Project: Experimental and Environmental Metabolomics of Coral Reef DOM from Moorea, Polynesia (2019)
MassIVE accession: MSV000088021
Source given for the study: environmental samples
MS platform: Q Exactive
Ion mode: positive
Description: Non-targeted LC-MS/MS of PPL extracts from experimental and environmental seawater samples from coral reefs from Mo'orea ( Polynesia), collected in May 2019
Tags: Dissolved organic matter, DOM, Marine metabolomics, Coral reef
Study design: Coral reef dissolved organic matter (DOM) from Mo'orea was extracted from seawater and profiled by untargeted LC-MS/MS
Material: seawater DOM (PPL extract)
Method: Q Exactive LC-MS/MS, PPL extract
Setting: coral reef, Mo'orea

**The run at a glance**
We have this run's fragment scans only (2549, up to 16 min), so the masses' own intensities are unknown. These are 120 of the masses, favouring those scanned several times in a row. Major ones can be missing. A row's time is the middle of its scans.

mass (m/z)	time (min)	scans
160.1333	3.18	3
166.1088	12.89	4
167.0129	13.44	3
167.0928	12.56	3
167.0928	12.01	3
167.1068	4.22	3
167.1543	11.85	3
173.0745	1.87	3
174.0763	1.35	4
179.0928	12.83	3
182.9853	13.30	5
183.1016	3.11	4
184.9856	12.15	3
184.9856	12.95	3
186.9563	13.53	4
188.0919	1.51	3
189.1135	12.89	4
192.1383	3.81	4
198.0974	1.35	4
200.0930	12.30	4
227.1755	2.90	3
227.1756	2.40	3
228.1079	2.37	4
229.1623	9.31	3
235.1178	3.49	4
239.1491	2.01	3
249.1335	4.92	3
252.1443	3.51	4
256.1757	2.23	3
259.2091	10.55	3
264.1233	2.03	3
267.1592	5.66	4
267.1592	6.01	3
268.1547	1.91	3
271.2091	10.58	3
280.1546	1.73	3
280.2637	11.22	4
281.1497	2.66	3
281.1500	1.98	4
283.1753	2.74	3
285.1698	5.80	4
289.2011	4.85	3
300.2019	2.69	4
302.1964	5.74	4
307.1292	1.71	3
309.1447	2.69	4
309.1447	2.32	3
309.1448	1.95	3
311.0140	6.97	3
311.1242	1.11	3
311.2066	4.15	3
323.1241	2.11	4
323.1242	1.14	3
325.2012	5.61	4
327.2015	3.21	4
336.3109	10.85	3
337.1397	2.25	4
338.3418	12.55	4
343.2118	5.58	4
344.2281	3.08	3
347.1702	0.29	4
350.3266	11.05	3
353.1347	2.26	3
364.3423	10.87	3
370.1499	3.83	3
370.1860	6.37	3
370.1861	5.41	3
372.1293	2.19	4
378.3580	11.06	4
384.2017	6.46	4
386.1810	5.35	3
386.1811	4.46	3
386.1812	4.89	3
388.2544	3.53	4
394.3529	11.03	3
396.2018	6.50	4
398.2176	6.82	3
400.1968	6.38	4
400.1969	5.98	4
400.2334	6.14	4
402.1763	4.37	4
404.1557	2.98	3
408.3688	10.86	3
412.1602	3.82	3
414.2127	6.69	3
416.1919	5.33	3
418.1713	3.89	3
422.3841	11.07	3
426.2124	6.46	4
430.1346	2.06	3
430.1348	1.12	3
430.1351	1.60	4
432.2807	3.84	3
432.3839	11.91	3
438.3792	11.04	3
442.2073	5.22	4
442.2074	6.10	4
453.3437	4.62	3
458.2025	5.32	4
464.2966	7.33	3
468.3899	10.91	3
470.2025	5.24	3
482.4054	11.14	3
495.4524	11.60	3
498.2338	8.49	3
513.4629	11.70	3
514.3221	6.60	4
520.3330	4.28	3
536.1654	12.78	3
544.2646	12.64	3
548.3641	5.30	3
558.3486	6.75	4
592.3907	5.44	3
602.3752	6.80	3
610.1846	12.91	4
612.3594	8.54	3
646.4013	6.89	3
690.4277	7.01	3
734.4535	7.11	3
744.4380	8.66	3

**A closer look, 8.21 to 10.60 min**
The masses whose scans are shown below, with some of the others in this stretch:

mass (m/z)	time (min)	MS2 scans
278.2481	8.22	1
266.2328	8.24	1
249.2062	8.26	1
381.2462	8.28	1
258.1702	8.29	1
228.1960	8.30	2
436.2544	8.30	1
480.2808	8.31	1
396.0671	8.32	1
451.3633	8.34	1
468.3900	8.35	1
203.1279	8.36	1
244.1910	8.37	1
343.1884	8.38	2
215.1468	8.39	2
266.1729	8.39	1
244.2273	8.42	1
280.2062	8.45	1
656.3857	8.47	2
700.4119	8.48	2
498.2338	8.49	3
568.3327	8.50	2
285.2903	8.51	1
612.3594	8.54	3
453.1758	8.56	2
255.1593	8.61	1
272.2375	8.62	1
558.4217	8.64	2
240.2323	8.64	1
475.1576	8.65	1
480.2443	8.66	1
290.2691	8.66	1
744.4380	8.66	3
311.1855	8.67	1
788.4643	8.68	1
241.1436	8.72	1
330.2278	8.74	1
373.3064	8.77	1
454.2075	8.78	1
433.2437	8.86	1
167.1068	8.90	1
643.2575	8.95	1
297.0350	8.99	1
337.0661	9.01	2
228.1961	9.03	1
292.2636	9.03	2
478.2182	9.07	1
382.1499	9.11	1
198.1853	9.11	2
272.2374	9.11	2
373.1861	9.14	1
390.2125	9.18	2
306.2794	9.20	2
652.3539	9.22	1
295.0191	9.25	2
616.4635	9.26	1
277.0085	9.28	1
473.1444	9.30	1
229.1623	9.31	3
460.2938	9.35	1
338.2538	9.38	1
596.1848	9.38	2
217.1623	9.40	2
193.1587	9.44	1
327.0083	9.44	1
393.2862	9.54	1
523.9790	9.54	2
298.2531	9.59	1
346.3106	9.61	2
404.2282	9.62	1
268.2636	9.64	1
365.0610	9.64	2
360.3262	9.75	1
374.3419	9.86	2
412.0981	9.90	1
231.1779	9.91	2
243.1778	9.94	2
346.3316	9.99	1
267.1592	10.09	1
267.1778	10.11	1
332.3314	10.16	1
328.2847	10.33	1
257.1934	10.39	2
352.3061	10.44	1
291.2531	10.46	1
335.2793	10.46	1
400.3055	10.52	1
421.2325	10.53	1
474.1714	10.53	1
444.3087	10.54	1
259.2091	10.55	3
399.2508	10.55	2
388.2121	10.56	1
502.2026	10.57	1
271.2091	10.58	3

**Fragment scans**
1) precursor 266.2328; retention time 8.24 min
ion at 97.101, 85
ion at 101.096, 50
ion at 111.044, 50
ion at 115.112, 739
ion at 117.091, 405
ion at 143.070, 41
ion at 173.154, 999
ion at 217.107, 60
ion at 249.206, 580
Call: [M+NH4]+ of C13H28O4; best candidate, uncertain: Tri(propylene glycol) butyl ether, CCCCOCC(C)OCC(C)OCC(C)O. Estimated probability 0.69.
Fragment ions: m/z 249.206 C13H29O4+ loss of NH3; m/z 173.154 C10H21O2+; m/z 117.091 C6H13O2+; m/z 115.112 C7H15O+; m/z 101.096 C6H13O+; m/z 97.101 C7H13+
Chance of each structure for C13H28O4 [M+NH4]+: Tri(propylene glycol) butyl ether, CCCCOCC(C)OCC(C)OCC(C)O, p=0.69; 3-[3-(3-butoxypropoxy)propoxy]propan-1-ol, CCCCOCCCOCCCOCCCO, p=0.08; not listed, p=0.23

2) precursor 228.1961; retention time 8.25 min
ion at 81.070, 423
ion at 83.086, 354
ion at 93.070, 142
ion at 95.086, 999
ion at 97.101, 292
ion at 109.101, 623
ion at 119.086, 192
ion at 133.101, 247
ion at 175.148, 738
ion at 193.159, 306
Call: The ion is C13H26NO2+. Estimated probability 1.00.
Fragment ions: m/z 193.159 C13H21O+ loss of H2O + NH3; m/z 175.148 C13H19+ loss of 2 H2O + NH3; m/z 133.101 C10H13+; m/z 119.086 C9H11+; m/z 109.101 C8H13+ loss of C5H13NO2; m/z 97.101 C7H13+ loss of C6H13NO2; m/z 95.086 C7H11+ loss of C6H15NO2; m/z 93.070 C7H9+; m/z 83.086 C6H11+ loss of C7H15NO2; m/z 81.070 C6H9+ loss of C7H17NO2

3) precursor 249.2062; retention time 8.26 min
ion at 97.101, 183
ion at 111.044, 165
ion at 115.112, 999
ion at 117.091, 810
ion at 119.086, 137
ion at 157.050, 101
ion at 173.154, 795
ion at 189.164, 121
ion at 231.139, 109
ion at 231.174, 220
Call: Comes out with scan 1, and together they fit one molecule, C13H28O4, as [M+NH4]+ there and [M+H]+ here. So this ion is probably C13H29O4+.
Fragment ions: m/z 173.154 C10H21O2+ loss of C3H8O2; m/z 119.086 C9H11+; m/z 117.091 C6H13O2+ loss of C7H16O2; m/z 115.112 C7H15O+ loss of C6H14O3; m/z 97.101 C7H13+

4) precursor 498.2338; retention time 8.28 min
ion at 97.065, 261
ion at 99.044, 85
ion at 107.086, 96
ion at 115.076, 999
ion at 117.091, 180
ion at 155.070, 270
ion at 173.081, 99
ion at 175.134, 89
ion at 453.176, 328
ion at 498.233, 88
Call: Ion formula probably C24H36NO10+. Estimated probability 0.75.
Fragment ions: m/z 498.233 precursor; m/z 453.176 C22H29O10+ loss of C2H7N; m/z 175.134 C9H19O3+; m/z 173.081 C8H13O4+; m/z 155.070 C8H11O3+; m/z 117.091 C6H13O2+; m/z 115.076 C6H11O2+; m/z 107.086 C8H11+; m/z 99.044 C5H7O2+; m/z 97.065 C6H9O+

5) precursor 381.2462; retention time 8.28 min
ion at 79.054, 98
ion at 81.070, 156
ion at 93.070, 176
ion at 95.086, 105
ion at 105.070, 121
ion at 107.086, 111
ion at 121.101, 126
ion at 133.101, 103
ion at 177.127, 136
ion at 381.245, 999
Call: Low-mass fragments fit 133.101 C10H13+, 121.101 C9H13+, 107.086 C8H11+, 105.070 C8H9+, 95.086 C7H11+, 93.070 C7H9+, 81.070 C6H9+, 79.054 C6H7+. Ranked ion formulas (unconfirmed): C22H37O3S+ 0.33.

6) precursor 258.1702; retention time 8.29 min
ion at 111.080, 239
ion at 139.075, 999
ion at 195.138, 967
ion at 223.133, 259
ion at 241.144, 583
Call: The ion is C13H24NO4+. Estimated probability 1.00.
Fragment ions: m/z 241.144 C13H21O4+ loss of NH3; m/z 223.133 C13H19O3+ loss of H2O + NH3; m/z 195.138 C12H19O2+ loss of CH5NO2; m/z 139.075 C8H11O2+ loss of C5H13NO2; m/z 111.080 C7H11O+ loss of C6H13NO3

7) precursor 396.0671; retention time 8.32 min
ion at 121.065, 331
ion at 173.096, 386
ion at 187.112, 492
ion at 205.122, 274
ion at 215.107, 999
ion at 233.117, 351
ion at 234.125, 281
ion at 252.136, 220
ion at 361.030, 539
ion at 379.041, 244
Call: Precursor loses NH3 to 379.041, H2O + NH3 to 361.030. Low-mass fragments fit 121.065 C8H9O+. Ranked ion formulas (unconfirmed): C18H19ClNO5S+ 0.37.

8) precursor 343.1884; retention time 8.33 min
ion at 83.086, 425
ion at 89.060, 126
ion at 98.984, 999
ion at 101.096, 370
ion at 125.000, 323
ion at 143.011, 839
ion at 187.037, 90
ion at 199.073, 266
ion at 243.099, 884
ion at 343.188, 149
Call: [M+H]+ of C14H31O7P; best candidate, uncertain: bis(2-butoxyethyl) 2-hydroxyethyl phosphate, CCCCOCCOP(=O)(OCCO)OCCOCCCC. Estimated probability 0.63.
Fragment ions: m/z 343.188 precursor; m/z 243.099 C8H20O6P+ loss of C6H12O; m/z 199.073 C6H16O5P+ loss of C8H16O2; m/z 187.037 C4H12O6P+ loss of C10H20O; m/z 143.011 C2H8O5P+; m/z 125.000 C2H6O4P+; m/z 101.096 C6H13O+; m/z 98.984 H4O4P+; m/z 89.060 C4H9O2+; m/z 83.086 C6H11+
Chance of each structure for C14H31O7P [M+H]+: bis(2-butoxyethyl) 2-hydroxyethyl phosphate, CCCCOCCOP(=O)(OCCO)OCCOCCCC, p=0.63; CCCCOCCOCCOP(=O)(O)OCCOCCCC (in silico), p=0.05; not listed, p=0.32

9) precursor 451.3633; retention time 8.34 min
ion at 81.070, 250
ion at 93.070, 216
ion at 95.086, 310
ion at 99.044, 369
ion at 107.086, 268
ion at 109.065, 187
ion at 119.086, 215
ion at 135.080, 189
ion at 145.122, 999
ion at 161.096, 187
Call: Ion formula probably C24H51O7+. A better scan would help confirm this. Estimated probability 0.79.
Fragment ions: m/z 161.096 C11H13O+; m/z 145.122 C8H17O2+; m/z 135.080 C9H11O+; m/z 119.086 C9H11+; m/z 109.065 C7H9O+; m/z 107.086 C8H11+; m/z 99.044 C5H7O2+; m/z 95.086 C7H11+; m/z 93.070 C7H9+; m/z 81.070 C6H9+

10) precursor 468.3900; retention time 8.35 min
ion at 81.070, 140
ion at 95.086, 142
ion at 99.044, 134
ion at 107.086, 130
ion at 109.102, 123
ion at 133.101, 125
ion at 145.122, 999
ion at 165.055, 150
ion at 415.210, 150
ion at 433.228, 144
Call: C24H54NO7+; most likely C24H50O7 as [M+NH4]+. No structure assigned. Estimated probability 0.85.
Fragment ions: m/z 145.122 C8H17O2+; m/z 133.101 C10H13+; m/z 109.102 C8H13+; m/z 107.086 C8H11+; m/z 99.044 C5H7O2+; m/z 95.086 C7H11+; m/z 81.070 C6H9+

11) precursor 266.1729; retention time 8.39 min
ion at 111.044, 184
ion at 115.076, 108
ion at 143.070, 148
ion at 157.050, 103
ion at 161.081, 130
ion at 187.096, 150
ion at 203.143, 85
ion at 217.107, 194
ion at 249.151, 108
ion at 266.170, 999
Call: The ion is C13H25NNaO3+. This ion alone may not settle the call. Estimated probability 0.97.
Fragment ions: m/z 143.070 C7H11O3+ loss of C6H14NNa; m/z 115.076 C6H11O2+ loss of C7H14NNaO; m/z 111.044 C6H7O2+

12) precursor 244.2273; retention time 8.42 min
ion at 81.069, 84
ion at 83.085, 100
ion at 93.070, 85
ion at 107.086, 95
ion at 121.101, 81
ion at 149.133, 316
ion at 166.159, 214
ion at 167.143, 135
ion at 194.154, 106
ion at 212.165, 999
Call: The ion is C14H30NO2+. Some main peaks are unassigned, so the spectrum may be mixed.

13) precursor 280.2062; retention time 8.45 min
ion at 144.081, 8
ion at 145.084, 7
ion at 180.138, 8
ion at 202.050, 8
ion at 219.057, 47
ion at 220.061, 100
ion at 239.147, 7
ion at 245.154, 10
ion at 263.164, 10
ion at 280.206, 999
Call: Ion formula probably C20H26N+. A better scan would help confirm this.

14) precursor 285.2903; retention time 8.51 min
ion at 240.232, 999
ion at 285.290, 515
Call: [M+H]+ of C17H36N2O; probably N-[3-(Dimethylamino)propyl]dodecanamide, CCCCCCCCCCCC(=O)NCCCN(C)C or a near isomer. Estimated probability 0.89.
Fragment ions: m/z 285.290 precursor; m/z 240.232 C15H30NO+ loss of C2H7N

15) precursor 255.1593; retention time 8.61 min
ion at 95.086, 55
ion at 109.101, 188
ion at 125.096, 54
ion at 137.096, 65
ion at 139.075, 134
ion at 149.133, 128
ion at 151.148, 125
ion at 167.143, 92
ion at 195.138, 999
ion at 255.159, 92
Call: The ion is C14H23O4+. Estimated probability 0.99.
Fragment ions: m/z 255.159 precursor; m/z 195.138 C12H19O2+ loss of C2H4O2; m/z 167.143 C11H19O+ loss of C3H4O3; m/z 151.148 C11H19+ loss of C3H4O4; m/z 149.133 C11H17+ loss of C3H6O4; m/z 139.075 C8H11O2+ loss of C6H12O2; m/z 137.096 C9H13O+ loss of C5H10O3; m/z 125.096 C8H13O+ loss of C6H10O3; m/z 109.101 C8H13+ loss of C6H10O4; m/z 95.086 C7H11+ loss of C7H12O4

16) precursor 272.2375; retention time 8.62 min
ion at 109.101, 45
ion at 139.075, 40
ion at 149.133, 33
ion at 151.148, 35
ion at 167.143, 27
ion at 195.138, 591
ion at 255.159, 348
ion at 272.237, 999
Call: Low-mass fragments fit 151.148 C11H19+, 149.133 C11H17+, 109.101 C8H13+.

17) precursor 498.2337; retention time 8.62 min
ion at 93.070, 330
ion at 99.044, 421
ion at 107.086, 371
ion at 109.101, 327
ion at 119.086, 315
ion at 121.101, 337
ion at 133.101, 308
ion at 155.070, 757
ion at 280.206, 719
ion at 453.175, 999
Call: The ion is C24H36NO10+. Estimated probability 0.90.
Fragment ions: m/z 453.175 C22H29O10+ loss of C2H7N; m/z 280.206 C20H26N+; m/z 155.070 C8H11O3+; m/z 133.101 C10H13+; m/z 121.101 C9H13+; m/z 119.086 C9H11+; m/z 109.101 C8H13+; m/z 107.086 C8H11+; m/z 99.044 C5H7O2+; m/z 93.070 C7H9+

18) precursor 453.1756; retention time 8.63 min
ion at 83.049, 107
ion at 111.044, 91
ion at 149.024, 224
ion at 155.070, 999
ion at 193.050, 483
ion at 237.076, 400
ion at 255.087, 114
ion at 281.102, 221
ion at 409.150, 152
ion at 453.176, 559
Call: Ion formula probably C22H29O10+. Estimated probability 0.81. Likely class: Carboxylic acids and derivatives.
Fragment ions: m/z 453.176 precursor; m/z 409.150 C20H25O9+ loss of C2H4O; m/z 281.102 C14H17O6+ loss of C8H12O4; m/z 255.087 C12H15O6+ loss of C10H14O4; m/z 237.076 C12H13O5+; m/z 193.050 C10H9O4+; m/z 155.070 C8H11O3+; m/z 149.024 C8H5O3+; m/z 111.044 C6H7O2+; m/z 83.049 C5H7O+

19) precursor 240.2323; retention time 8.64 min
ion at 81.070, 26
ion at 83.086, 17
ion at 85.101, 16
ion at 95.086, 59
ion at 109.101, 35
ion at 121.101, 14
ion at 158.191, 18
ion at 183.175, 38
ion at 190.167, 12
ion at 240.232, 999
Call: The ion is C15H30NO+. Estimated probability 1.00.
Fragment ions: m/z 240.232 precursor; m/z 183.175 C12H23O+ loss of C3H7N; m/z 158.191 C10H24N+ loss of C5H6O; m/z 121.101 C9H13+; m/z 109.101 C8H13+ loss of C7H17NO; m/z 95.086 C7H11+ loss of C8H19NO; m/z 85.101 C6H13+ loss of C9H17NO; m/z 83.086 C6H11+ loss of C9H19NO; m/z 81.070 C6H9+ loss of C9H21NO

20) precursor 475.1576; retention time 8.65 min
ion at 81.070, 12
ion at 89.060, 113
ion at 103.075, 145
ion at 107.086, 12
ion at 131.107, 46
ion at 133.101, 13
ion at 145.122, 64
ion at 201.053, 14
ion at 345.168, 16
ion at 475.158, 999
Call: Ion formula probably C22H28NaO10+. Estimated probability 0.61.
Fragment ions: m/z 475.158 precursor; m/z 345.168 C18H26NaO5+ loss of C4H2O5; m/z 201.053 C10H10NaO3+; m/z 145.122 C8H17O2+; m/z 133.101 C10H13+; m/z 131.107 C7H15O2+; m/z 107.086 C8H11+; m/z 103.075 C5H11O2+; m/z 89.060 C4H9O2+; m/z 81.070 C6H9+

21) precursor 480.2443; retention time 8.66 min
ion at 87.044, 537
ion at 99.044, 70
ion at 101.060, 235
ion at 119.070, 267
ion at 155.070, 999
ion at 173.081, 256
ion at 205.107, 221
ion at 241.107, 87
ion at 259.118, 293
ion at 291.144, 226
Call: C21H38NO11+; most likely C21H34O11 as [M+NH4]+. No structure assigned. Estimated probability 0.99.
Fragment ions: m/z 291.144 C13H23O7+ loss of C8H15NO4; m/z 259.118 C12H19O6+; m/z 241.107 C12H17O5+; m/z 205.107 C9H17O5+; m/z 173.081 C8H13O4+; m/z 155.070 C8H11O3+; m/z 119.070 C5H11O3+; m/z 101.060 C5H9O2+; m/z 99.044 C5H7O2+; m/z 87.044 C4H7O2+
Chance of each structure for C21H34O11 [M+NH4]+: COC(=O)CC(C)OC(=O)CC(C)OC(=O)CC(C)OC(=O)CC(C)OC(=O)CC(C)O (in silico), p=0.18; not listed, p=0.82

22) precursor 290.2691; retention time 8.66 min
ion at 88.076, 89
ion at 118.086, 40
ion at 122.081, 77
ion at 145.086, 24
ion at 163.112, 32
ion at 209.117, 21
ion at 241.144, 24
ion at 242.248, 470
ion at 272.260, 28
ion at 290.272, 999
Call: Ranked ion formulas (unconfirmed): C16H36NO3+ 0.90. If C16H36NO3+: fragment formulas: 242.248 C15H32NO+, 145.086 C7H13O3+, 122.081 C4H12NO3+, 118.086 C5H12NO2+, 88.076 C4H10NO+.

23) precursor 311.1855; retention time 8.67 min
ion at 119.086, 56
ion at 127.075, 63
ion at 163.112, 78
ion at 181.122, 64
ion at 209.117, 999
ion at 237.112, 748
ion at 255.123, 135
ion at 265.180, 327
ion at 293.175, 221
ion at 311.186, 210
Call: The ion is C17H27O5+. Estimated probability 0.94.
Fragment ions: m/z 311.186 precursor; m/z 293.175 C17H25O4+ loss of H2O; m/z 265.180 C16H25O3+ loss of CH2O2; m/z 255.123 C13H19O5+ loss of C4H8; m/z 237.112 C13H17O4+ loss of C4H10O; m/z 209.117 C12H17O3+ loss of C5H10O2; m/z 181.122 C11H17O2+ loss of C6H10O3; m/z 163.112 C11H15O+ loss of C6H12O4; m/z 127.075 C7H11O2+ loss of C10H16O3; m/z 119.086 C9H11+ loss of C8H16O5

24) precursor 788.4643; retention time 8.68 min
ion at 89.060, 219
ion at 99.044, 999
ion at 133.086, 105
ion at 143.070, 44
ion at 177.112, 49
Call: C36H70NO17+; most likely C36H66O17 as [M+NH4]+. No structure assigned. Estimated probability 0.95.
Fragment ions: m/z 177.112 C8H17O4+; m/z 143.070 C7H11O3+; m/z 133.086 C6H13O3+; m/z 99.044 C5H7O2+; m/z 89.060 C4H9O2+

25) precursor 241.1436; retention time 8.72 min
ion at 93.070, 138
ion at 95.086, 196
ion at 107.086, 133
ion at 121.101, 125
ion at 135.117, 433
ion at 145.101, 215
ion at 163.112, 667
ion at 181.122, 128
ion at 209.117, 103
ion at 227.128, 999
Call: C13H21O4+; most likely C13H20O4 as [M+H]+. No structure assigned. Estimated probability 0.99.
Fragment ions: m/z 227.128 C12H19O4+ loss of CH2; m/z 209.117 C12H17O3+ loss of CH4O; m/z 181.122 C11H17O2+ loss of C2H4O2; m/z 163.112 C11H15O+ loss of C2H6O3; m/z 145.101 C11H13+; m/z 135.117 C10H15+ loss of C3H6O4; m/z 121.101 C9H13+ loss of C4H8O4; m/z 107.086 C8H11+ loss of C5H10O4; m/z 95.086 C7H11+ loss of C6H10O4; m/z 93.070 C7H9+ loss of C6H12O4

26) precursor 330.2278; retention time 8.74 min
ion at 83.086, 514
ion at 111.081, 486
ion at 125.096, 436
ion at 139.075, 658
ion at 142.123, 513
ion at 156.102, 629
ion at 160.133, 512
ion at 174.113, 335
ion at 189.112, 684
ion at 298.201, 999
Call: The ion is C17H32NO5+. Estimated probability 0.99.
Fragment ions: m/z 298.201 C16H28NO4+ loss of CH4O; m/z 189.112 C9H17O4+ loss of C8H15NO; m/z 174.113 C8H16NO3+ loss of C9H16O2; m/z 160.133 C8H18NO2+ loss of C9H14O3; m/z 156.102 C8H14NO2+ loss of C9H18O3; m/z 142.123 C8H16NO+ loss of C9H16O4; m/z 139.075 C8H11O2+ loss of C9H21NO3; m/z 125.096 C8H13O+; m/z 111.081 C7H11O+; m/z 83.086 C6H11+

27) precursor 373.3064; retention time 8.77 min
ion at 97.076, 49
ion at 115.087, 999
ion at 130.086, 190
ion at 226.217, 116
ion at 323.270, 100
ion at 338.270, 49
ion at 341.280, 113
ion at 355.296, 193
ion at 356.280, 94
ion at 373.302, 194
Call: C20H41N2O4+; most likely C20H40N2O4 as [M+H]+. No structure assigned. Estimated probability 0.99. Likely class: Carboxylic acids and derivatives.
Fragment ions: m/z 373.302 precursor; m/z 356.280 C20H38NO4+ loss of NH3; m/z 355.296 C20H39N2O3+ loss of H2O; m/z 341.280 C19H37N2O3+ loss of CH4O; m/z 338.270 C20H36NO3+ loss of H2O + NH3; m/z 323.270 C19H35N2O2+; m/z 226.217 C14H28NO+ loss of C6H13NO3; m/z 130.086 C6H12NO2+; m/z 115.087 C5H11N2O+; m/z 97.076 C5H9N2+
Chance of each structure for C20H40N2O4 [M+H]+: CCCCCCCCCCCCC(O)CC(=O)NC(CCCN)C(=O)O (in silico), p=0.06; not listed, p=0.94

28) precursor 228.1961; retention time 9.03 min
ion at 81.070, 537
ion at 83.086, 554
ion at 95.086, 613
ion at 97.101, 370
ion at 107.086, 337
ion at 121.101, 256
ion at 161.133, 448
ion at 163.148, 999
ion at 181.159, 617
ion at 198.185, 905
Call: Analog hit: 3-hydroxylauric acid | CCCCCCCCCC(O)CC(=O)O | [M+H-H2O]+ | delta +29.0265 | +CH3N. Ion formula C13H26NO2+. The formula is firmer than the structure.
Fragment ions: m/z 181.159 C12H21O+ loss of CH5NO; m/z 163.148 C12H19+; m/z 121.101 C9H13+; m/z 107.086 C8H11+; m/z 97.101 C7H13+ loss of C6H13NO2; m/z 95.086 C7H11+ loss of C6H15NO2; m/z 83.086 C6H11+ loss of C7H15NO2; m/z 81.070 C6H9+ loss of C7H17NO2

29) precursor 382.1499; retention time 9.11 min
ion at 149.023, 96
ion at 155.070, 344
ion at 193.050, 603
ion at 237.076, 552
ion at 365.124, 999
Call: C18H24NO8+; most likely C18H20O8 as [M+NH4]+. No structure assigned. Estimated probability 0.94.
Fragment ions: m/z 365.124 C18H21O8+ loss of NH3; m/z 237.076 C12H13O5+ loss of C6H11NO3; m/z 193.050 C10H9O4+ loss of C8H15NO4; m/z 155.070 C8H11O3+; m/z 149.023 C8H5O3+
Chance of each structure for C18H20O8 [M+NH4]+: O=C1CCCCC(=O)OCCOC(=O)c2cccc(c2)C(=O)OCCO1, p=0.15; O=C1CCCCC(=O)OCCOC(=O)c2ccccc2C(=O)OCCO1 (in silico), p=0.05; O=C1CCCCC(=O)OCCOC(=O)c2ccc(cc2)C(=O)OCCO1 (in silico), p=0.03; not listed, p=0.77

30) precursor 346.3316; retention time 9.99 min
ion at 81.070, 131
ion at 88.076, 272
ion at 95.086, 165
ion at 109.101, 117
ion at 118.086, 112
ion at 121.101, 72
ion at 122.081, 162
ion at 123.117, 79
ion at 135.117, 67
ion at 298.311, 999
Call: The ion is C20H44NO3+. Estimated probability 1.00.
Fragment ions: m/z 298.311 C19H40NO+ loss of CH4O2; m/z 135.117 C10H15+; m/z 123.117 C9H15+; m/z 122.081 C4H12NO3+; m/z 121.101 C9H13+; m/z 118.086 C5H12NO2+; m/z 109.101 C8H13+; m/z 95.086 C7H11+; m/z 88.076 C4H10NO+; m/z 81.070 C6H9+
Chance of each structure for C20H44NO3 [M]+: CCCCCCCCCCCCCCCC[N+](O)(CCO)CCO (in silico), p=0.18; not listed, p=0.82

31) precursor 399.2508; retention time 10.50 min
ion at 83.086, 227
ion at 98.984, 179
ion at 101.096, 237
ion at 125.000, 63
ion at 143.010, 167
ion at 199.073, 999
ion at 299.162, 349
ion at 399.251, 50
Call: Neutral formula C18H39O7P ([M+H]+); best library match Tri(butoxyethyl)phosphate, SMILES CCCCOCCOP(=O)(OCCOCCCC)OCCOCCCC.
Fragment ions: m/z 399.251 precursor; m/z 299.162 C12H28O6P+ (*OP(=O)(OCCOCCCC)OCCOCCCC); m/z 199.073 C6H16O5P+; m/z 143.010 C2H8O5P+; m/z 125.000 C2H6O4P+; m/z 101.096 C6H13O+ (*CCOCCCC); m/z 98.984 H4O4P+; m/z 83.086 C6H11+

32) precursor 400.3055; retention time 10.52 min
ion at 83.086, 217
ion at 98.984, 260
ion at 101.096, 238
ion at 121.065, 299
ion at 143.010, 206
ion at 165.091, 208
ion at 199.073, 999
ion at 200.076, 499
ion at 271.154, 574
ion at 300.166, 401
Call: C22H42NO5+; most likely C22H38O5 as [M+NH4]+. No structure assigned. Some main peaks are unassigned, so the spectrum may be mixed.

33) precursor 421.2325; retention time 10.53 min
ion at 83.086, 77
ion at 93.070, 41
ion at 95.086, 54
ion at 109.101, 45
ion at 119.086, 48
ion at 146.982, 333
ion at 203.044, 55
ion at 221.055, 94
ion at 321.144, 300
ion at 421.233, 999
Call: Appears at about the same time as scan 31, and the two masses fit one molecule, C18H39O7P, as [M+H]+ there and [M+Na]+ here. Likely Tri(butoxyethyl)phosphate, CCCCOCCOP(=O)(OCCOCCCC)OCCOCCCC (C18H39O7P, [M+Na]+). Estimated probability 0.78.
Fragment ions: m/z 421.233 precursor; m/z 321.144 C12H27NaO6P+ loss of C6H12O; m/z 221.055 C6H15NaO5P+; m/z 203.044 C6H13NaO4P+; m/z 146.982 C2H5NaO4P+; m/z 119.086 C9H11+; m/z 109.101 C8H13+; m/z 95.086 C7H11+; m/z 93.070 C7H9+; m/z 83.086 C6H11+
Chance of each structure for C18H39O7P [M+Na]+: Tri(butoxyethyl)phosphate, CCCCOCCOP(=O)(OCCOCCCC)OCCOCCCC, p=0.78; tris(6-hydroxyhexyl) phosphate, O=P(OCCCCCCO)(OCCCCCCO)OCCCCCCO, p=0.06; tris[2-(2-methylpropoxy)ethyl] phosphate, CC(C)COCCOP(=O)(OCCOCC(C)C)OCCOCC(C)C, p=0.05; not listed, p=0.11

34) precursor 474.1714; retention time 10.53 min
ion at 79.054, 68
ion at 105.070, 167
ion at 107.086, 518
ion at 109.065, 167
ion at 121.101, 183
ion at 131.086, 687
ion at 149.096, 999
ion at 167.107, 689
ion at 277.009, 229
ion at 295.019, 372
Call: Low-mass fragments fit 149.096 C10H13O+, 131.086 C10H11+, 121.101 C9H13+, 109.065 C7H9O+, 107.086 C8H11+, 105.070 C8H9+, 79.054 C6H7+.

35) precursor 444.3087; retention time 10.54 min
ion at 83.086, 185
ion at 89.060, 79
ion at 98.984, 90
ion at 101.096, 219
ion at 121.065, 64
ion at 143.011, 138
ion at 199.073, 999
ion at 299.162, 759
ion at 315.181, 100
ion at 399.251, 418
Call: C20H47NO7P+; most likely C20H43O7P as [M+NH4]+. No structure assigned. Estimated probability 0.83.
Fragment ions: m/z 399.251 C18H40O7P+ loss of C2H7N; m/z 299.162 C12H28O6P+ loss of C8H19NO; m/z 199.073 C6H16O5P+; m/z 143.011 C2H8O5P+; m/z 121.065 C8H9O+; m/z 101.096 C6H13O+; m/z 98.984 H4O4P+; m/z 89.060 C4H9O2+; m/z 83.086 C6H11+
Chance of each structure for C20H43O7P [M+NH4]+: CCCCCCOCCOP(=O)(OCCOCCCC)OCCOCCCC (in silico), p=0.10; not listed, p=0.90

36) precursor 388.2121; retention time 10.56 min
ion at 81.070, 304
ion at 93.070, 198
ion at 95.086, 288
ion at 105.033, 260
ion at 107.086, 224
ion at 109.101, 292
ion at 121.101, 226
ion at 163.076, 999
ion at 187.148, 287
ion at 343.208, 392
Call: C22H30NO5+; most likely C22H26O5 as [M+NH4]+. No structure assigned. Estimated probability 0.85.
Fragment ions: m/z 187.148 C14H19+; m/z 163.076 C10H11O2+; m/z 121.101 C9H13+; m/z 109.101 C8H13+; m/z 107.086 C8H11+; m/z 105.033 C7H5O+; m/z 95.086 C7H11+; m/z 93.070 C7H9+; m/z 81.070 C6H9+

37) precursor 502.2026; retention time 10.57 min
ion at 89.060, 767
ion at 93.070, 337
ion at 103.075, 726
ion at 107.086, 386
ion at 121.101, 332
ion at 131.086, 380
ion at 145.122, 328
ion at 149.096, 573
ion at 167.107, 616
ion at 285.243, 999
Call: Low-mass fragments fit 167.107 C10H15O2+, 149.096 C10H13O+, 145.122 C8H17O2+, 131.086 C10H11+, 121.101 C9H13+, 107.086 C8H11+, 103.075 C5H11O2+, 93.070 C7H9+, 89.060 C4H9O2+. Ranked ion formulas (unconfirmed): C23H37NO7PS+ 0.12.

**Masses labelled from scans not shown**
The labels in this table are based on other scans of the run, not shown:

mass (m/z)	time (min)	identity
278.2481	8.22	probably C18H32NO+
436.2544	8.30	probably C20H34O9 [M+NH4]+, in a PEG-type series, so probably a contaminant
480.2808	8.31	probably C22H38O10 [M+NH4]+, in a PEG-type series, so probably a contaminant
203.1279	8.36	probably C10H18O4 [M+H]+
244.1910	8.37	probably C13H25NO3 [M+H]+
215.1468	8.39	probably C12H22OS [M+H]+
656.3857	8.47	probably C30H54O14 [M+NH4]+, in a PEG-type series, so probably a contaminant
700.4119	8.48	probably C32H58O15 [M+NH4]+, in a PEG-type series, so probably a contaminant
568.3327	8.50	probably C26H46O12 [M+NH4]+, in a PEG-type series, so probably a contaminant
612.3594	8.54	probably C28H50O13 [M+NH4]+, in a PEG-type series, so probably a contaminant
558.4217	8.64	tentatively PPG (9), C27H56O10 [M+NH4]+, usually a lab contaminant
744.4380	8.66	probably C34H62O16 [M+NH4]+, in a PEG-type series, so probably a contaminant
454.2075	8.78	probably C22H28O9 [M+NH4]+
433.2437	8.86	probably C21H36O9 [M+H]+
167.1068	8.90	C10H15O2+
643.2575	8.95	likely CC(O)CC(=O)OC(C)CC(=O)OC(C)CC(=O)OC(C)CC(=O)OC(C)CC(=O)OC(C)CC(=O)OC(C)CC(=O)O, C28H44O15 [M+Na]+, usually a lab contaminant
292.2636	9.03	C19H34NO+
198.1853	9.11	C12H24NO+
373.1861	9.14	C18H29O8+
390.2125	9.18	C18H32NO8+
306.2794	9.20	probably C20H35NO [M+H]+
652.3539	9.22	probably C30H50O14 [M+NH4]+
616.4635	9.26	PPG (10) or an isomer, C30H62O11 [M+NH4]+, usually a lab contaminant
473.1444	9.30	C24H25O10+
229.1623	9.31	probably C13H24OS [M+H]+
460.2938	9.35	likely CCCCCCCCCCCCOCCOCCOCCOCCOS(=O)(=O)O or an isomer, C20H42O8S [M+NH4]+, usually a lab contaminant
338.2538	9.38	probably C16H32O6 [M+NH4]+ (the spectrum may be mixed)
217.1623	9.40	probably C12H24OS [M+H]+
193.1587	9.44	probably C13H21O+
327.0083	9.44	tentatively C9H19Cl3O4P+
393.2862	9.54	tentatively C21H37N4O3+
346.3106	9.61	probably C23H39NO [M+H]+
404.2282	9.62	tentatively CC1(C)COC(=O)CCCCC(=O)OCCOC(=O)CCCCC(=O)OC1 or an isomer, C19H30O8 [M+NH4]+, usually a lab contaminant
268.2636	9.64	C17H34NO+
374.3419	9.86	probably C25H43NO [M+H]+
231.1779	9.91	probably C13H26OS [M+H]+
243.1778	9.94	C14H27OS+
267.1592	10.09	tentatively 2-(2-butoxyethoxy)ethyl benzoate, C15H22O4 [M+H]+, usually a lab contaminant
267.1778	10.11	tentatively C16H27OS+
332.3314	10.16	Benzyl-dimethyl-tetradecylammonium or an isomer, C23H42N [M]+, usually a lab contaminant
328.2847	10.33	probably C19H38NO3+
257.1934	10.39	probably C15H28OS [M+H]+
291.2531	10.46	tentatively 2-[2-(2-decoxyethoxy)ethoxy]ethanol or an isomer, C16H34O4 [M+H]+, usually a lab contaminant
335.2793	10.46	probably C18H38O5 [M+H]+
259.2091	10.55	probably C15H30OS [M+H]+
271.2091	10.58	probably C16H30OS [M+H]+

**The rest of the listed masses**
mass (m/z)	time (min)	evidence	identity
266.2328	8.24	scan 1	tentatively Tri(propylene glycol) butyl ether, C13H28O4 [M+NH4]+, usually a lab contaminant
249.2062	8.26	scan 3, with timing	probably [M+H]+ of the molecule that gives 266.2328 (tentatively Tri(propylene glycol) butyl ether), usually a lab contaminant
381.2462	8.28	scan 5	unknown
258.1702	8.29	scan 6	C13H24NO4+
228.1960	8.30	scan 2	C13H26NO2+
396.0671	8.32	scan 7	unknown
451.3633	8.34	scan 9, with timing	probably [M+H]+ of the molecule that gives 468.3900 (C24H50O7)
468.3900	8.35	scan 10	probably C24H50O7 [M+NH4]+
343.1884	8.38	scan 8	tentatively bis(2-butoxyethyl) 2-hydroxyethyl phosphate, C14H31O7P [M+H]+, usually a lab contaminant
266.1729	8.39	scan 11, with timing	probably [M+Na]+ of the molecule that gives 244.1910 (C13H25NO3)
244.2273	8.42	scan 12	probably C14H30NO2+ (the spectrum may be mixed)
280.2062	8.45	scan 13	tentatively C20H26N+
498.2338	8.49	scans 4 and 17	tentatively C24H36NO10+
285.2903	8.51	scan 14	likely N-[3-(Dimethylamino)propyl]dodecanamide or an isomer, C17H36N2O [M+H]+, usually a lab contaminant
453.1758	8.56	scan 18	tentatively C22H29O10+
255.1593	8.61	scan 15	C14H23O4+
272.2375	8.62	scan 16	unknown
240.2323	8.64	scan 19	C15H30NO+
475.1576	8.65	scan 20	tentatively C22H28NaO10+
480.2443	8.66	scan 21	probably C21H34O11 [M+NH4]+
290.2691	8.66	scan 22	unknown
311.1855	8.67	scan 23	C17H27O5+
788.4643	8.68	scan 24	probably C36H66O17 [M+NH4]+, in a PEG-type series, so probably a contaminant
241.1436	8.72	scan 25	probably C13H20O4 [M+H]+
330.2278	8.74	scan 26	C17H32NO5+
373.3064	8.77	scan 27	probably C20H40N2O4 [M+H]+
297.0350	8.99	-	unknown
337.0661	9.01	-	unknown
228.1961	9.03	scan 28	C13H26NO2+
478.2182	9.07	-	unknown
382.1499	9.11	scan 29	probably C18H20O8 [M+NH4]+
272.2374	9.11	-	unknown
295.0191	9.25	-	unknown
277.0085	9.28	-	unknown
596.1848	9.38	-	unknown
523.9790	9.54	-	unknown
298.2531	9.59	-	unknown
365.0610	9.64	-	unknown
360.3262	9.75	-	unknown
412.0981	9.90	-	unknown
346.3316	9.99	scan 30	C20H44NO3+
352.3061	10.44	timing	probably [M+NH4]+ of the molecule that gives 335.2793 (C18H38O5)
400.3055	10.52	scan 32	probably C22H38O5 [M+NH4]+ (the spectrum may be mixed)
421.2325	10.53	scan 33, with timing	probably [M+Na]+ of the molecule that gives 399.2508 (putatively Tri(butoxyethyl)phosphate), usually a lab contaminant
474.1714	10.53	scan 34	unknown
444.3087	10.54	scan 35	probably C20H43O7P [M+NH4]+
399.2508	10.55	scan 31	putatively Tri(butoxyethyl)phosphate, C18H39O7P [M+H]+, usually a lab contaminant
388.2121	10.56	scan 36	probably C22H26O5 [M+NH4]+
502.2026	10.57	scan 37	unknown

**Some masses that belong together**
- At 8.24 min, 2 masses probably come from one molecule, tentatively Tri(propylene glycol) butyl ether (C13H28O4), usually a lab contaminant: 266.2328 [M+NH4]+ and 249.2062 [M+H]+.
- At 8.35 min, 2 masses probably come from one molecule, C24H50O7: 468.3900 [M+NH4]+ and 451.3633 [M+H]+.
- At 8.37 min, 2 masses probably come from one molecule, C13H25NO3: 244.1910 [M+H]+ and 266.1729 [M+Na]+.
- At 10.46 min, 2 masses probably come from one molecule, C18H38O5: 335.2793 [M+H]+ and 352.3061 [M+NH4]+.
- At 10.55 min, 2 masses probably come from one molecule, putatively Tri(butoxyethyl)phosphate (C18H39O7P), usually a lab contaminant: 399.2508 [M+H]+ and 421.2325 [M+Na]+.